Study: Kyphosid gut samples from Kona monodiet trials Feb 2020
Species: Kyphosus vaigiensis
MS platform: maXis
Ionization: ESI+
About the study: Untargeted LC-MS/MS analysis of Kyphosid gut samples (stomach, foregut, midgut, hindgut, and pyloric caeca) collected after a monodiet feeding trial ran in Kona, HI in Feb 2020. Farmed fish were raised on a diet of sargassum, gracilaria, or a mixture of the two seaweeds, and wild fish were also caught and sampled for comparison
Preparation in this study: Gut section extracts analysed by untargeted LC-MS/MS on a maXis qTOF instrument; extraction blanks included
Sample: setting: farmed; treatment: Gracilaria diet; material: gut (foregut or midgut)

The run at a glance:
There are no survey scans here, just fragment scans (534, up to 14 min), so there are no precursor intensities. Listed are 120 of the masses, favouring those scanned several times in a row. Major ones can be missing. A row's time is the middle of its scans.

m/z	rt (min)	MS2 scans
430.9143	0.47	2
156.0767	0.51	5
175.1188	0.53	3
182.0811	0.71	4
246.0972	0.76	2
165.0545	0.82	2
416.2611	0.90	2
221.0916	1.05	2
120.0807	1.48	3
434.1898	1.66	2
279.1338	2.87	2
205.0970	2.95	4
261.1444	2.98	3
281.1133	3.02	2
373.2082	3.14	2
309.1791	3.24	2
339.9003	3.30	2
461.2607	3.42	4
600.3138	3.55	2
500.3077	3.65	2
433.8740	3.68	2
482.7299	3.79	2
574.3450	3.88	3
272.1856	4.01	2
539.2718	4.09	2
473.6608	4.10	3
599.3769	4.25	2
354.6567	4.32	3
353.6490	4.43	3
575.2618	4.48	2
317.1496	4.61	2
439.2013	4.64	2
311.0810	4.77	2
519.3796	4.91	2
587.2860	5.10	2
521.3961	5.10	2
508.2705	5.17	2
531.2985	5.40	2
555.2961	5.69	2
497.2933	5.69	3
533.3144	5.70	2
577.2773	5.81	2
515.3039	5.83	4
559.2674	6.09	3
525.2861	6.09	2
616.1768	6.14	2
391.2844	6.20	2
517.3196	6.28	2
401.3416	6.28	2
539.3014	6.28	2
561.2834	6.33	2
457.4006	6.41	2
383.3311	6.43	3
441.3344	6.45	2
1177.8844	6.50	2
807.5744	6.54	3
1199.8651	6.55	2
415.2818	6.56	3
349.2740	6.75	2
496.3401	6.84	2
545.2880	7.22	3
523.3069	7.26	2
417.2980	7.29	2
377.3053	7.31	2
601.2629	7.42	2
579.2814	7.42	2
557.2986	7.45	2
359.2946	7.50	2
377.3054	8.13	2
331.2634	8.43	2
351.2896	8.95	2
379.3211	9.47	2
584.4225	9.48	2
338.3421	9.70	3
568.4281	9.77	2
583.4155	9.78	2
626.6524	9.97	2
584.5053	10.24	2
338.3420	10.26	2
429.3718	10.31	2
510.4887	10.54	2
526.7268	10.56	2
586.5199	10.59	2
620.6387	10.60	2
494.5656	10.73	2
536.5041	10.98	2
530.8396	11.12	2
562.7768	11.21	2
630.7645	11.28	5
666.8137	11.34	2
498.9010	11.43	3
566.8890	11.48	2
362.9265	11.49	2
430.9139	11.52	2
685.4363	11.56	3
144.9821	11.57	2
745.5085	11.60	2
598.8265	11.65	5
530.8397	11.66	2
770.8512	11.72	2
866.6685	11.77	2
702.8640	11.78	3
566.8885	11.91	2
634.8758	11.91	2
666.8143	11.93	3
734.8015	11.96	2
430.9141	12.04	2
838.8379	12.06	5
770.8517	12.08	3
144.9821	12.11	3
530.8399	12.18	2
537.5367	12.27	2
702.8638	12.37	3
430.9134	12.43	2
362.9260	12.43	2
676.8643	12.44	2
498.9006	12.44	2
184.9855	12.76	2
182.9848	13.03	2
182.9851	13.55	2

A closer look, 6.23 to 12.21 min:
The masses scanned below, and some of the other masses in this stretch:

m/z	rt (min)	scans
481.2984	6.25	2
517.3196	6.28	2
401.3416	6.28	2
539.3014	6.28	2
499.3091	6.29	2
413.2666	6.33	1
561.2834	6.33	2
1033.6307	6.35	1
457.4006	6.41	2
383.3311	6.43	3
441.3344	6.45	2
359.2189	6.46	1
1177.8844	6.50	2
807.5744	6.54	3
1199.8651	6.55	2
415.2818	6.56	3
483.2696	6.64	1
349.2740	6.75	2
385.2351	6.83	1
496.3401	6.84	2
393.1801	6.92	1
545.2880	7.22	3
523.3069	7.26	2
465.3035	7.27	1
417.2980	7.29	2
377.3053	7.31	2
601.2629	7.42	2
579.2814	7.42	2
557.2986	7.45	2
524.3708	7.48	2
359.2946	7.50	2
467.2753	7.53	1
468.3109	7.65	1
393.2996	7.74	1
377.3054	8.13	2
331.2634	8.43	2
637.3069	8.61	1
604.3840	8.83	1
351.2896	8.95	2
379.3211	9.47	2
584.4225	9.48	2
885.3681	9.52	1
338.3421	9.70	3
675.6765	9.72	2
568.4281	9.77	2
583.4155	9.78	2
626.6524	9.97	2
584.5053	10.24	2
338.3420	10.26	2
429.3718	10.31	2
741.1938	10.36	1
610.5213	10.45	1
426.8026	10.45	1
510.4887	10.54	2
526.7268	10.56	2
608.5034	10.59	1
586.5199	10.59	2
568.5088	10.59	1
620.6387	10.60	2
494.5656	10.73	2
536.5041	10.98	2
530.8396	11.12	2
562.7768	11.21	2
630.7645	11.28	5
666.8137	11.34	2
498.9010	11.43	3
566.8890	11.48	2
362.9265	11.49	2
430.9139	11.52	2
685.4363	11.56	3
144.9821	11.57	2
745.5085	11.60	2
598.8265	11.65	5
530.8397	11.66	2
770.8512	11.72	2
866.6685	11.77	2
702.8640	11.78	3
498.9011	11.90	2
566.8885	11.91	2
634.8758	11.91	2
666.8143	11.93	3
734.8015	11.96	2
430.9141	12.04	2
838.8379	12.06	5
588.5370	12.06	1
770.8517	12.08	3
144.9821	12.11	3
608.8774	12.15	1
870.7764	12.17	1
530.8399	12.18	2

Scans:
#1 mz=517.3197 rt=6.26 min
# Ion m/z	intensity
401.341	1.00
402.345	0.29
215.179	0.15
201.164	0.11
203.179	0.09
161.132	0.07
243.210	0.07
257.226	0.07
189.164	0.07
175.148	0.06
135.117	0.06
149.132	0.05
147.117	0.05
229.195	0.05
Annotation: C27H49O7S+; most likely C27H48O7S as [M+H]+. No structure assigned.

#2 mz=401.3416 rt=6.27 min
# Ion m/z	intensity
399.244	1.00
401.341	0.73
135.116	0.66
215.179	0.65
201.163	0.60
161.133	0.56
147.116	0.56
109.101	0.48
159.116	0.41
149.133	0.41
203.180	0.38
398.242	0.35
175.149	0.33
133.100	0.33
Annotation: Ion formula C27H45O2+; adduct and structure open. Likely class: Steroids and steroid derivatives.
Peaks:
- 401.341 C27H45O2+ precursor
- 215.179 C16H23+
- 203.180 C15H23+
- 201.163 C15H21+
- 161.133 C12H17+
- 159.116 C12H15+
- 149.133 C11H17+
- 147.116 C11H15+
- 135.116 C10H15+
- 133.100 C10H13+
- 109.101 C8H13+
Structure candidates, most likely first:
- CC(CCCC(CO)CO)C1CCC2C3C(O)CC4CC(O)CCC4(C)C3CCC12C as [M+H-2H2O]+: 0.07
- 3beta-Hydroxy-5beta-cholestan-26-oic acid, CC(CCCC(C)C1CCC2C3CCC4CC(O)CCC4(C)C3CCC12C)C(=O)O as [M+H-H2O]+: 0.03
- CC(CCCC(CO)CO)C1CCC2C3CCC4CC(O)CCC4(C)C3CC(O)C12C as [M+H-2H2O]+ (in silico): 0.03
- something else: 0.87

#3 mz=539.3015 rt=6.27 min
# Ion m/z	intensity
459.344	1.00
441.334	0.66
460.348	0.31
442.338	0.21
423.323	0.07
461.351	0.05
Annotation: Appears at about the same time as scan 1, and together they fit one molecule, C27H48O7S, as [M+H]+ there and [M+Na]+ here. The ion is then C27H48NaO7S+.
Peaks:
- 459.344 C27H48NaO4+ (loss of SO3)
- 441.334 C27H46NaO3+ (loss of H2O4S)

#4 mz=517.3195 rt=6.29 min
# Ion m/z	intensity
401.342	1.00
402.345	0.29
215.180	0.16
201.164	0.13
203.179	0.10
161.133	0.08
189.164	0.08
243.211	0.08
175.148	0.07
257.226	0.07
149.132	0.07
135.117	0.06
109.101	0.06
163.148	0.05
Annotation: C27H49O7S+; most likely C27H48O7S as [M+H]+. No structure assigned.

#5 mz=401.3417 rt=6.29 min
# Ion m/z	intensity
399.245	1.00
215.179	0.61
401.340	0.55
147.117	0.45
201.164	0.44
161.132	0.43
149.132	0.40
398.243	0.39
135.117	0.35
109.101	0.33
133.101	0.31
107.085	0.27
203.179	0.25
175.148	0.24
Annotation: Ion formula C27H45O2+; adduct and structure open. Likely class: Steroids and steroid derivatives.
Peaks:
- 401.340 C27H45O2+ precursor
- 215.179 C16H23+
- 203.179 C15H23+
- 201.164 C15H21+
- 175.148 C13H19+
- 161.132 C12H17+
- 149.132 C11H17+
- 147.117 C11H15+
- 135.117 C10H15+
- 133.101 C10H13+
- 109.101 C8H13+
- 107.085 C8H11+
Structure candidates, most likely first:
- CC(CCCC(CO)CO)C1CCC2C3C(O)CC4CC(O)CCC4(C)C3CCC12C as [M+H-2H2O]+: 0.07
- 3beta-Hydroxy-5beta-cholestan-26-oic acid, CC(CCCC(C)C1CCC2C3CCC4CC(O)CCC4(C)C3CCC12C)C(=O)O as [M+H-H2O]+: 0.03
- CC(CCCC(CO)CO)C1CCC2C3CCC4CC(O)CCC4(C)C3CC(O)C12C as [M+H-2H2O]+ (in silico): 0.03
- something else: 0.87

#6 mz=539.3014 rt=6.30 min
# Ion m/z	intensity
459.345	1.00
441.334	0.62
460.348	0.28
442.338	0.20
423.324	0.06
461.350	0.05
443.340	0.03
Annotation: Appears at about the same time as scan 1, and together they fit one molecule, C27H48O7S, as [M+H]+ there and [M+Na]+ here. The ion is then C27H48NaO7S+.
Peaks:
- 459.345 C27H48NaO4+ (loss of SO3)
- 441.334 C27H46NaO3+ (loss of H2O4S)

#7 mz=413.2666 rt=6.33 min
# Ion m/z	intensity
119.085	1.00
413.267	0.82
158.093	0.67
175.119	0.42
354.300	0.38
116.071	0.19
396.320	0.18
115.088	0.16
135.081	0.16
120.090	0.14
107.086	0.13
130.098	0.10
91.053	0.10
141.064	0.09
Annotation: Tentative composition C24H38NaO4+. This scan alone may not settle the call.
Peaks:
- 413.267 C24H38NaO4+ precursor
- 135.081 C9H11O+
- 119.085 C9H11+
- 107.086 C8H11+
- 91.053 C7H7+

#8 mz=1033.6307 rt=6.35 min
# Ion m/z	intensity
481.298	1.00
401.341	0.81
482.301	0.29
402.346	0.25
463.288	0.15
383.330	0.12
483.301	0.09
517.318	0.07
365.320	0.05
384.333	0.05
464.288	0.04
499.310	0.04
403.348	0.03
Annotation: Elutes with scan 1, and together they fit one molecule, C27H48O7S, as [M+H]+ there and [2M+H]+ here. The ion is then C54H97O14S2+.
Peaks:
- 481.298 C27H45O5S+
- 463.288 C27H43O4S+
- 401.341 C27H45O2+
- 383.330 C27H43O+
- 365.320 C27H41+

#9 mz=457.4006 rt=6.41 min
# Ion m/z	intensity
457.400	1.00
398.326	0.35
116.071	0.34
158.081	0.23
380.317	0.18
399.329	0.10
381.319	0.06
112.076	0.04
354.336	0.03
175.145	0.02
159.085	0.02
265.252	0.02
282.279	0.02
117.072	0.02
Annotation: Neutral losses: C3H9N to 398.326. Candidate ion formulas, none certain: C26H53N2O4+ 0.67. If right, neutral C26H52N2O4, [M+H]+. Assuming C26H53N2O4+: assigned ions: 398.326 C23H44NO4+, 380.317 C23H42NO3+, 354.336 C22H44NO2+, 282.279 C18H36NO+, 265.252 C18H33O+, 175.145 C8H19N2O2+, 158.081 C7H12NO3+, 116.071 C5H10NO2+, 112.076 C6H10NO+.

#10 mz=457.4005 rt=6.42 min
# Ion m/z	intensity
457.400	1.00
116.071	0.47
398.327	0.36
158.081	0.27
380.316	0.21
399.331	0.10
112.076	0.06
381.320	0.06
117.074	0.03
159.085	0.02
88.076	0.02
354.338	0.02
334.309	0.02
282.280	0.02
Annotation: Neutral losses: C3H9N to 398.327. Candidate ion formulas, none certain: C26H53N2O4+ 0.72. If right, neutral C26H52N2O4, [M+H]+. Assuming C26H53N2O4+: fragments: 398.327 C23H44NO4+, 380.316 C23H42NO3+, 354.338 C22H44NO2+, 158.081 C7H12NO3+, 116.071 C5H10NO2+, 112.076 C6H10NO+, 88.076 C4H10NO+.

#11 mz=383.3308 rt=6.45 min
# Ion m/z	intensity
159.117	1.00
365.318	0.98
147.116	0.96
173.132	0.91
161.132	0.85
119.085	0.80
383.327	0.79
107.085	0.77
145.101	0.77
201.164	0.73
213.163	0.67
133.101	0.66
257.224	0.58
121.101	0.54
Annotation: By mass alone: 173.132 C13H17+, 161.132 C12H17+, 159.117 C12H15+, 145.101 C11H13+, 133.101 C10H13+, 121.101 C9H13+, 107.085 C8H11+.

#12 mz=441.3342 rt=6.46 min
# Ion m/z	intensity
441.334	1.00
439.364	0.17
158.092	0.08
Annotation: Ion formula C27H46NaO3+; adduct and structure open. This ion alone may not settle the call.

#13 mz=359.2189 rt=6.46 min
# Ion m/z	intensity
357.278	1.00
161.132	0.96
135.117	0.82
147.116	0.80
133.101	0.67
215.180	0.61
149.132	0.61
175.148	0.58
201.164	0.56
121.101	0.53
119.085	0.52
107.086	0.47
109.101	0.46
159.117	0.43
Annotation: Ion formula C20H32NaO4+; adduct and structure open. This scan alone may not settle the call.
Peaks:
- 215.180 C16H23+
- 201.164 C15H21+
- 175.148 C13H19+
- 161.132 C12H17+
- 159.117 C12H15+
- 149.132 C11H17+
- 147.116 C11H15+
- 135.117 C10H15+
- 133.101 C10H13+
- 121.101 C9H13+
- 119.085 C9H11+
- 109.101 C8H13+
- 107.086 C8H11+

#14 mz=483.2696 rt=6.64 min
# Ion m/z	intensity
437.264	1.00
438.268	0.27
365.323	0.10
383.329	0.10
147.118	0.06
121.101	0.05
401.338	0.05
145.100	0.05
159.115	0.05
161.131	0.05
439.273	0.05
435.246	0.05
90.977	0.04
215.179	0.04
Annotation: Neutral losses: CH2O2 to 437.264. By mass alone: 121.101 C9H13+.

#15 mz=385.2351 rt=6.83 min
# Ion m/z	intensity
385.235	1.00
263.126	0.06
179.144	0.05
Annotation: Tentative composition C22H34NaO4+. This scan alone may not settle the call.

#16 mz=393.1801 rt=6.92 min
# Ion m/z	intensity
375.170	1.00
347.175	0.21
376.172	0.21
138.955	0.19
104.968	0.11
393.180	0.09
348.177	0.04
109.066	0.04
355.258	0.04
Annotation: Neutral losses: H2O to 375.170, CH2O2 to 347.175. Candidate ion formulas, none certain: C23H25N2O4+ 0.58. If right, neutral C23H24N2O4, [M+H]+. Assuming C23H25N2O4+: fragment formulas: 375.170 C23H23N2O3+, 347.175 C22H23N2O2+.

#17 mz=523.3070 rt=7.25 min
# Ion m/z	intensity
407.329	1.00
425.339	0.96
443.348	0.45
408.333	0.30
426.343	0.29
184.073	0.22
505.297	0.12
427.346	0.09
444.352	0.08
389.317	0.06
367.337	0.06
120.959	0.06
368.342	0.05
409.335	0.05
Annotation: C27H48NaO6S+; most likely C27H48O6S as [M+Na]+. No structure assigned.
Peaks:
- 505.297 C27H46NaO5S+ (loss of H2O)
- 443.348 C27H48NaO3+ (loss of SO3)
- 425.339 C27H46NaO2+ (loss of H2O4S)
- 120.959 C2HO4S+
Structure candidates for C27H48O6S [M+Na]+, most likely first:
- CC(C)CCCC(C)C1CCC2C3C(O)CC4CC(OS(=O)(=O)O)CCC4(C)C3CC(O)C12C (in silico): 0.11
- CC(C)CCCC(C)C1CCC2C3CC(O)C4(O)CC(OS(=O)(=O)O)CCC4(C)C3CCC12C: 0.05
- something else: 0.84

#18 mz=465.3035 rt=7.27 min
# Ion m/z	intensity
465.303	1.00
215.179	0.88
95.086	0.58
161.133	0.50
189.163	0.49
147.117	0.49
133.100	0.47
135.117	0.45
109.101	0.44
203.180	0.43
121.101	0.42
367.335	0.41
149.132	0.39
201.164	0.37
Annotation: C27H45O4S+; most likely C27H48O6S as [M+H-2H2O]+. No structure assigned.
Peaks:
- 465.303 C27H45O4S+ precursor
- 367.335 C27H43+ (loss of H2O4S)
- 215.179 C16H23+
- 203.180 C15H23+
- 201.164 C15H21+
- 189.163 C14H21+
- 161.133 C12H17+
- 149.132 C11H17+
- 147.117 C11H15+
- 135.117 C10H15+
- 121.101 C9H13+
- 109.101 C8H13+
- 95.086 C7H11+
Structure candidates, most likely first:
- CC(CCCC(C)C1CCC2C3C(O)CC4CC(O)CCC4(C)C3CCC12C)COS(=O)(=O)O as [M+H-2H2O]+ (in silico): 0.10
- CC(C)=CCCC(C)C1CCC2C3CC=C4CC(OS(=O)(=O)O)CCC4(C)C3CCC12C as [M+H]+: 0.07
- CC(C)C(CCC(C)C1CCC2C3C(O)CC4CC(O)CCC4(C)C3CCC12C)OS(=O)(=O)O as [M+H-2H2O]+: 0.05
- something else: 0.78

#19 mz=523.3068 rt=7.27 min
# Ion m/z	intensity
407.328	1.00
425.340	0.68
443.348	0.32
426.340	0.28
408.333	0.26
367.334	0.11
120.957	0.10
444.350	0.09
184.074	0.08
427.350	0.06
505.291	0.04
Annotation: Ion formula C27H48NaO6S+; adduct and structure open. This scan alone may not settle the call. Some main peaks are unassigned, so the spectrum may be mixed.

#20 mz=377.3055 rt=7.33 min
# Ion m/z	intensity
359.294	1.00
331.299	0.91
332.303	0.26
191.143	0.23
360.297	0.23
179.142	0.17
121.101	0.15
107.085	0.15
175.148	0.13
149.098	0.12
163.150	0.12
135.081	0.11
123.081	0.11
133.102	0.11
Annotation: C24H41O3+; most likely C24H40O3 as [M+H]+. No structure assigned.
Peaks:
- 359.294 C24H39O2+ (loss of H2O)
- 331.299 C23H39O+ (loss of CH2O2)
- 191.143 C13H19O+
- 175.148 C13H19+
- 135.081 C9H11O+
- 133.102 C10H13+
- 123.081 C8H11O+
- 121.101 C9H13+
- 107.085 C8H11+
Structure candidates for C24H40O3 [M+H]+, most likely first:
- CCCCCc1oc(C=CCCCCCCCCCCC(=O)O)c(C)c1C (in silico): 0.12
- something else: 0.88

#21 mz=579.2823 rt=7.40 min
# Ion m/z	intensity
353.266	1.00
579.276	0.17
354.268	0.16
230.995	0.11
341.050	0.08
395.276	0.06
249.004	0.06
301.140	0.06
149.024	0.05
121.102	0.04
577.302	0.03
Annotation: Probably SQMG 16:0, C25H48O11S, as [M+Na]+.
Peaks:
- 579.276 C25H48NaO11S+ precursor
- 395.276 C21H40NaO5+
- 353.266 C19H38NaO4+
- 341.050 C9H18NaO10S+
- 230.995 C8H7O6S+
- 149.024 C8H5O3+

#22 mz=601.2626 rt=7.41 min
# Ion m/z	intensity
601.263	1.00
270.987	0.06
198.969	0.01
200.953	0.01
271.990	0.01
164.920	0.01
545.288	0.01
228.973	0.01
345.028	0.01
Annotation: Appears at about the same time as scan 21, and the two masses fit one molecule, C25H48O11S, as [M+Na]+ there and [M+2Na-H]+ here. Going by this scan only: Tentative composition C30H42NaO11+. This scan alone may not settle the call.

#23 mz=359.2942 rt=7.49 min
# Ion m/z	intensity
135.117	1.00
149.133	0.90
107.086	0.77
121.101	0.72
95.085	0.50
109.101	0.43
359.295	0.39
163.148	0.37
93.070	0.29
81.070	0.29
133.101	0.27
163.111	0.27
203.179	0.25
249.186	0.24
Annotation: Tentatively Lithocholic acid, CC(CCC(=O)O)C1CCC2C3CCC4CC(O)CCC4(C)C3CCC12C (C24H40O3, [M+H-H2O]+). Likely class: Steroids and steroid derivatives.
Peaks:
- 359.295 C24H39O2+ precursor
- 249.186 C16H25O2+
- 203.179 C15H23+
- 163.148 C12H19+
- 163.111 C11H15O+
- 149.133 C11H17+
- 135.117 C10H15+
- 133.101 C10H13+
- 121.101 C9H13+
- 109.101 C8H13+
- 107.086 C8H11+
- 95.085 C7H11+
- 93.070 C7H9+
- 81.070 C6H9+
Structure candidates for C24H40O3 [M+H-H2O]+, most likely first:
- Lithocholic acid, CC(CCC(=O)O)C1CCC2C3CCC4CC(O)CCC4(C)C3CCC12C: 0.60
- CC(CCC(=O)O)C1CCC2C3CCC4CCCC(O)C4(C)C3CCC12C: 0.04
- 7alpha-Hydroxy-5beta-cholan-24-oic Acid, CC(CCC(=O)O)C1CCC2C3C(O)CC4CCCCC4(C)C3CCC12C: 0.03
- something else: 0.33

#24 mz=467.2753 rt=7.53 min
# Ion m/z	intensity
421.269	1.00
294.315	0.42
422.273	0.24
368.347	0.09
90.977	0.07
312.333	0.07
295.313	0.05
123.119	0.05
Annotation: Tentative composition C22H44O8P+. This scan alone may not settle the call.

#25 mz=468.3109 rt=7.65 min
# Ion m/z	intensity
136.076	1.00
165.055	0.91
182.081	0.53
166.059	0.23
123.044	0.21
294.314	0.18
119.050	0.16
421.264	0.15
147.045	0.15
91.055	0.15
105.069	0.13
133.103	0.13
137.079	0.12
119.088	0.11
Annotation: A weak lead: FA 20:4 amide of tyrosine, C29H41NO4, [M+H]+.
Peaks:
- 182.081 C9H12NO3+
- 165.055 C9H9O3+
- 147.045 C9H7O2+
- 136.076 C8H10NO+
- 123.044 C7H7O2+
- 119.050 C8H7O+
- 105.069 C8H9+

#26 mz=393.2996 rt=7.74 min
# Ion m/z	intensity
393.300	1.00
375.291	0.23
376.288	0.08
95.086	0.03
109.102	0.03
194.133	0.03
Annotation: C24H41O4+; most likely C24H40O4 as [M+H]+. No structure assigned.

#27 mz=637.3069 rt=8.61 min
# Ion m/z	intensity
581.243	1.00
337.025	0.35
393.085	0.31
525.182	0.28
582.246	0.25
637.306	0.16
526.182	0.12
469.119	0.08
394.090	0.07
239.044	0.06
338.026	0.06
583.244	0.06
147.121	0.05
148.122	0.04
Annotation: Tentative composition C33H51O8P2+.
Peaks:
- 637.306 C33H51O8P2+ precursor
- 581.243 C29H43O8P2+ (loss of C4H8)
- 525.182 C25H35O8P2+
- 469.119 C21H27O8P2+
- 393.085 C15H23O8P2+
- 337.025 C11H15O8P2+
- 239.044 C4H17O7P2+
Structure candidates for C33H50O8P2 [M+H]+, most likely first:
- CC(C)(C)c1ccc(OP2(=O)OCC3(CO2)COP(=O)(Oc2ccc(C(C)(C)C)cc2C(C)(C)C)OC3)c(C(C)(C)C)c1: 0.47
- something else: 0.53

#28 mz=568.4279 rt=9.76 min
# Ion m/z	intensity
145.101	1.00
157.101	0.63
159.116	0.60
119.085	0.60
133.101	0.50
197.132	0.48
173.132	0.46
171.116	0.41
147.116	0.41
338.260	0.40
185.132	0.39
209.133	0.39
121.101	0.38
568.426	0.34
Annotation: By mass alone: 171.116 C13H15+, 159.116 C12H15+, 157.101 C12H13+, 145.101 C11H13+, 133.101 C10H13+, 121.101 C9H13+, 119.085 C9H11+.

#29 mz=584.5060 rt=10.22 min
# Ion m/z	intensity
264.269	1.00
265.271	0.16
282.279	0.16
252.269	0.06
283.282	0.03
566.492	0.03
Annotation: Probably Cer 38:6;O2, C38H65NO3, as [M+H]+.
Peaks:
- 282.279 C18H36NO+
- 264.269 C18H34N+
- 252.269 C17H34N+

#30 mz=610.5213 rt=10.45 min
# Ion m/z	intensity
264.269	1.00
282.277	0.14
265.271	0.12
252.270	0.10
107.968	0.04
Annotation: Probably Cer 40:7;O2, C40H67NO3, as [M+H]+.
Peaks:
- 264.269 C18H34N+
- 252.270 C17H34N+

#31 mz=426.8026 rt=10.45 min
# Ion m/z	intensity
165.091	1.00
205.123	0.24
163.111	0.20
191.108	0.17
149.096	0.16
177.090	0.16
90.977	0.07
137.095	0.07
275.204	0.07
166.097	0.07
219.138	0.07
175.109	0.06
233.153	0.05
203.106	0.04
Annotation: By mass alone: 165.091 C10H13O2+, 163.111 C11H15O+, 149.096 C10H13O+.

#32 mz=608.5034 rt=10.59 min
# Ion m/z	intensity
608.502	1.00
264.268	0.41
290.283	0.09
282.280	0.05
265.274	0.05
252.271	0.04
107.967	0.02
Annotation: Probably Cer 38:5;O2, C38H67NO3, as [M+Na]+. This ion alone may not settle the call.
Peaks:
- 608.502 C38H67NNaO3+ precursor
- 282.280 C18H36NO+
- 264.268 C18H34N+

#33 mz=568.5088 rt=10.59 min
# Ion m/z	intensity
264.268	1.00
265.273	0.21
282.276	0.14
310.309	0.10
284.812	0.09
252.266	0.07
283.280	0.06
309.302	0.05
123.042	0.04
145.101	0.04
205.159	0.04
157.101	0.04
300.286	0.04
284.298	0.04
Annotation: A weak lead: Cer 38:5;O2, C38H67NO3, [M+H-H2O]+. This ion alone may not settle the call.
Peaks:
- 264.268 C18H34N+
- 145.101 C11H13+

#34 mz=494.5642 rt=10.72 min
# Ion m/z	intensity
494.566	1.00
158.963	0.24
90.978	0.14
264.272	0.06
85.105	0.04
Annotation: Likely inorganic or metal-containing ion.

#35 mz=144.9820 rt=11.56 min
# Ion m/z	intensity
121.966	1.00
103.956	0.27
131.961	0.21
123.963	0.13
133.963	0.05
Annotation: Likely inorganic or metal-containing ion.

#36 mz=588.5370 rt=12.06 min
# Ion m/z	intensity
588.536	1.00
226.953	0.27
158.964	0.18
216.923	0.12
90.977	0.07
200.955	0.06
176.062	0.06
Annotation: Likely inorganic or metal-containing ion.

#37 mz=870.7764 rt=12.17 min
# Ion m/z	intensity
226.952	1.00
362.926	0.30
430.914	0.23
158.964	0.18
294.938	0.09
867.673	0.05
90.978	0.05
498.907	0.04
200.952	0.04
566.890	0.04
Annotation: Probably not a sample metabolite as such: salt cluster ion, C9H8O17F12P2Na5K2+.

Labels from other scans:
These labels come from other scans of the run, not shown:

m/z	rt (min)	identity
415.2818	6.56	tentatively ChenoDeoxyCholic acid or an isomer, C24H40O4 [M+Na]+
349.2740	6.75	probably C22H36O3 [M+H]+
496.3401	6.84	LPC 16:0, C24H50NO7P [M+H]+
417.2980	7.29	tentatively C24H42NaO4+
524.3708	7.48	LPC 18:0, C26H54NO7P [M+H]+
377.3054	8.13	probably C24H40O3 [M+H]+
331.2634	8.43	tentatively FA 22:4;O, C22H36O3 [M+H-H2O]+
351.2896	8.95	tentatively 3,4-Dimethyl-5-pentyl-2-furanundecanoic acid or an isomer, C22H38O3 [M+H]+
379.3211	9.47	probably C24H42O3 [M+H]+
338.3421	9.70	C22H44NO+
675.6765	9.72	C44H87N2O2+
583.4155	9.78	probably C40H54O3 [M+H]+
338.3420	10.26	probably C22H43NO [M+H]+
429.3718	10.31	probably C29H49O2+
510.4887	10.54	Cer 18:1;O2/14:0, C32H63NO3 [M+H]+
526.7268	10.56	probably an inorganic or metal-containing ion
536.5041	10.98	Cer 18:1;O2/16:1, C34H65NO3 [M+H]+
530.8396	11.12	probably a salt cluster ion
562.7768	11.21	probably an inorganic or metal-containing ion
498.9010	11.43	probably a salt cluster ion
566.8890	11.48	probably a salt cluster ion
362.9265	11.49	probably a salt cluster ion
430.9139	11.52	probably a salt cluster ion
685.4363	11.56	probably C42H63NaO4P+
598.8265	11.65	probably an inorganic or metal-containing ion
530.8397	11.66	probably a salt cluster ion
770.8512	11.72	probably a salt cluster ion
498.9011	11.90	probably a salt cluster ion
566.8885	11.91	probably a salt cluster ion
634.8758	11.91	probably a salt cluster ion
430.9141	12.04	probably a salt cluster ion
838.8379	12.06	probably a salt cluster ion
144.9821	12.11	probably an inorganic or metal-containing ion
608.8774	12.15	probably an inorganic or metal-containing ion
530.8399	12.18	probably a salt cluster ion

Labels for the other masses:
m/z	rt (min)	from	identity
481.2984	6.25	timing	probably [M+H-2H2O]+ of the molecule that gives 517.3196 (C27H48O7S)
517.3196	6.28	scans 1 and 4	probably C27H48O7S [M+H]+
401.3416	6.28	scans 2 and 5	C27H45O2+
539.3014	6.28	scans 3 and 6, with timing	probably [M+Na]+ of the molecule that gives 517.3196 (C27H48O7S)
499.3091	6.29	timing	probably [M+H-H2O]+ of the molecule that gives 517.3196 (C27H48O7S)
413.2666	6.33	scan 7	tentatively C24H38NaO4+
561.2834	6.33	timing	probably [M+2Na-H]+ of the molecule that gives 517.3196 (C27H48O7S)
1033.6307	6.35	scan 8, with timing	probably [2M+H]+ of the molecule that gives 517.3196 (C27H48O7S)
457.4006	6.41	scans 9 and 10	unlabelled
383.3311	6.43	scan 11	unlabelled
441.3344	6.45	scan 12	probably C27H46NaO3+
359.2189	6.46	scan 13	probably C20H32NaO4+
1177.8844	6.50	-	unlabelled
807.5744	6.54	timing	probably [2M+Na]+ of the molecule that gives 415.2818 (tentatively ChenoDeoxyCholic acid or an isomer)
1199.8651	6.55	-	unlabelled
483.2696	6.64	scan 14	unlabelled
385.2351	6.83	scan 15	tentatively C22H34NaO4+
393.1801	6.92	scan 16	unlabelled
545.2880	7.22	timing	probably [M+2Na-H]+ of the molecule that gives 523.3069 (C27H48O6S)
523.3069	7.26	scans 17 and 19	probably C27H48O6S [M+Na]+
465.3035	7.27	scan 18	probably C27H48O6S [M+H-2H2O]+
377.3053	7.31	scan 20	probably C24H40O3 [M+H]+
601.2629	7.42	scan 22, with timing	tentatively C30H42NaO11+, though it may just be [M+2Na-H]+ of the molecule that gives 579.2814 (likely SQMG 16:0)
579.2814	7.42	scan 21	likely SQMG 16:0, C25H48O11S [M+Na]+
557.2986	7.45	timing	probably [M+H]+ of the molecule that gives 579.2814 (likely SQMG 16:0)
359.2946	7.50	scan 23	tentatively Lithocholic acid, C24H40O3 [M+H-H2O]+
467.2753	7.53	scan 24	tentatively C22H44O8P+
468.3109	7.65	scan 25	tentatively FA 20:4 amide of tyrosine, C29H41NO4 [M+H]+
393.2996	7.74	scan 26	probably C24H40O4 [M+H]+
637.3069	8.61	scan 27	tentatively C33H51O8P2+
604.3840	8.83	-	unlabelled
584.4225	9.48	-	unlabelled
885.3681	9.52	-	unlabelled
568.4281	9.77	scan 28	unlabelled
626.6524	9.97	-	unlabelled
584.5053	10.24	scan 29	likely Cer 38:6;O2, C38H65NO3 [M+H]+
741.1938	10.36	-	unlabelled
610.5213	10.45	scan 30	likely Cer 40:7;O2, C40H67NO3 [M+H]+
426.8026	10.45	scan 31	unlabelled
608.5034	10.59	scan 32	likely Cer 38:5;O2, C38H67NO3 [M+Na]+
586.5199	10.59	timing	probably [M+H]+ of the molecule that gives 608.5034 (likely Cer 38:5;O2)
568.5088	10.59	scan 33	tentatively Cer 38:5;O2, C38H67NO3 [M+H-H2O]+
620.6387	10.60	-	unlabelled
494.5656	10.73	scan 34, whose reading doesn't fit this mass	unlabelled
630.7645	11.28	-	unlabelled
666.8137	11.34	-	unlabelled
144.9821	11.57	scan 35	probably an inorganic or metal-containing ion
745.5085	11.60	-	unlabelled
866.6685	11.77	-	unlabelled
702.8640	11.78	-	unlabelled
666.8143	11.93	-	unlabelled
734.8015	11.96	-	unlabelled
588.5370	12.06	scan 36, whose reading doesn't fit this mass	unlabelled
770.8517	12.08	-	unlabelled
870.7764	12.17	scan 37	probably a salt cluster ion

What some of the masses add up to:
- At 6.28 min, 6 masses probably come from one molecule, C27H48O7S: 517.3196 [M+H]+, 539.3014 [M+Na]+, 499.3091 [M+H-H2O]+, 481.2984 [M+H-2H2O]+, 561.2834 [M+2Na-H]+ and 1033.6307 [2M+H]+.
- At 6.56 min, 2 masses probably come from one molecule, tentatively ChenoDeoxyCholic acid or an isomer (C24H40O4): 415.2818 [M+Na]+ and 807.5744 [2M+Na]+.
- At 7.26 min, 2 masses probably come from one molecule, C27H48O6S: 523.3069 [M+Na]+ and 545.2880 [M+2Na-H]+.
- At 7.42 min, 2 masses probably come from one molecule, likely SQMG 16:0 (C25H48O11S): 579.2814 [M+Na]+ and 557.2986 [M+H]+.
- At 10.59 min, 2 masses probably come from one molecule, likely Cer 38:5;O2 (C38H67NO3): 608.5034 [M+Na]+ and 586.5199 [M+H]+.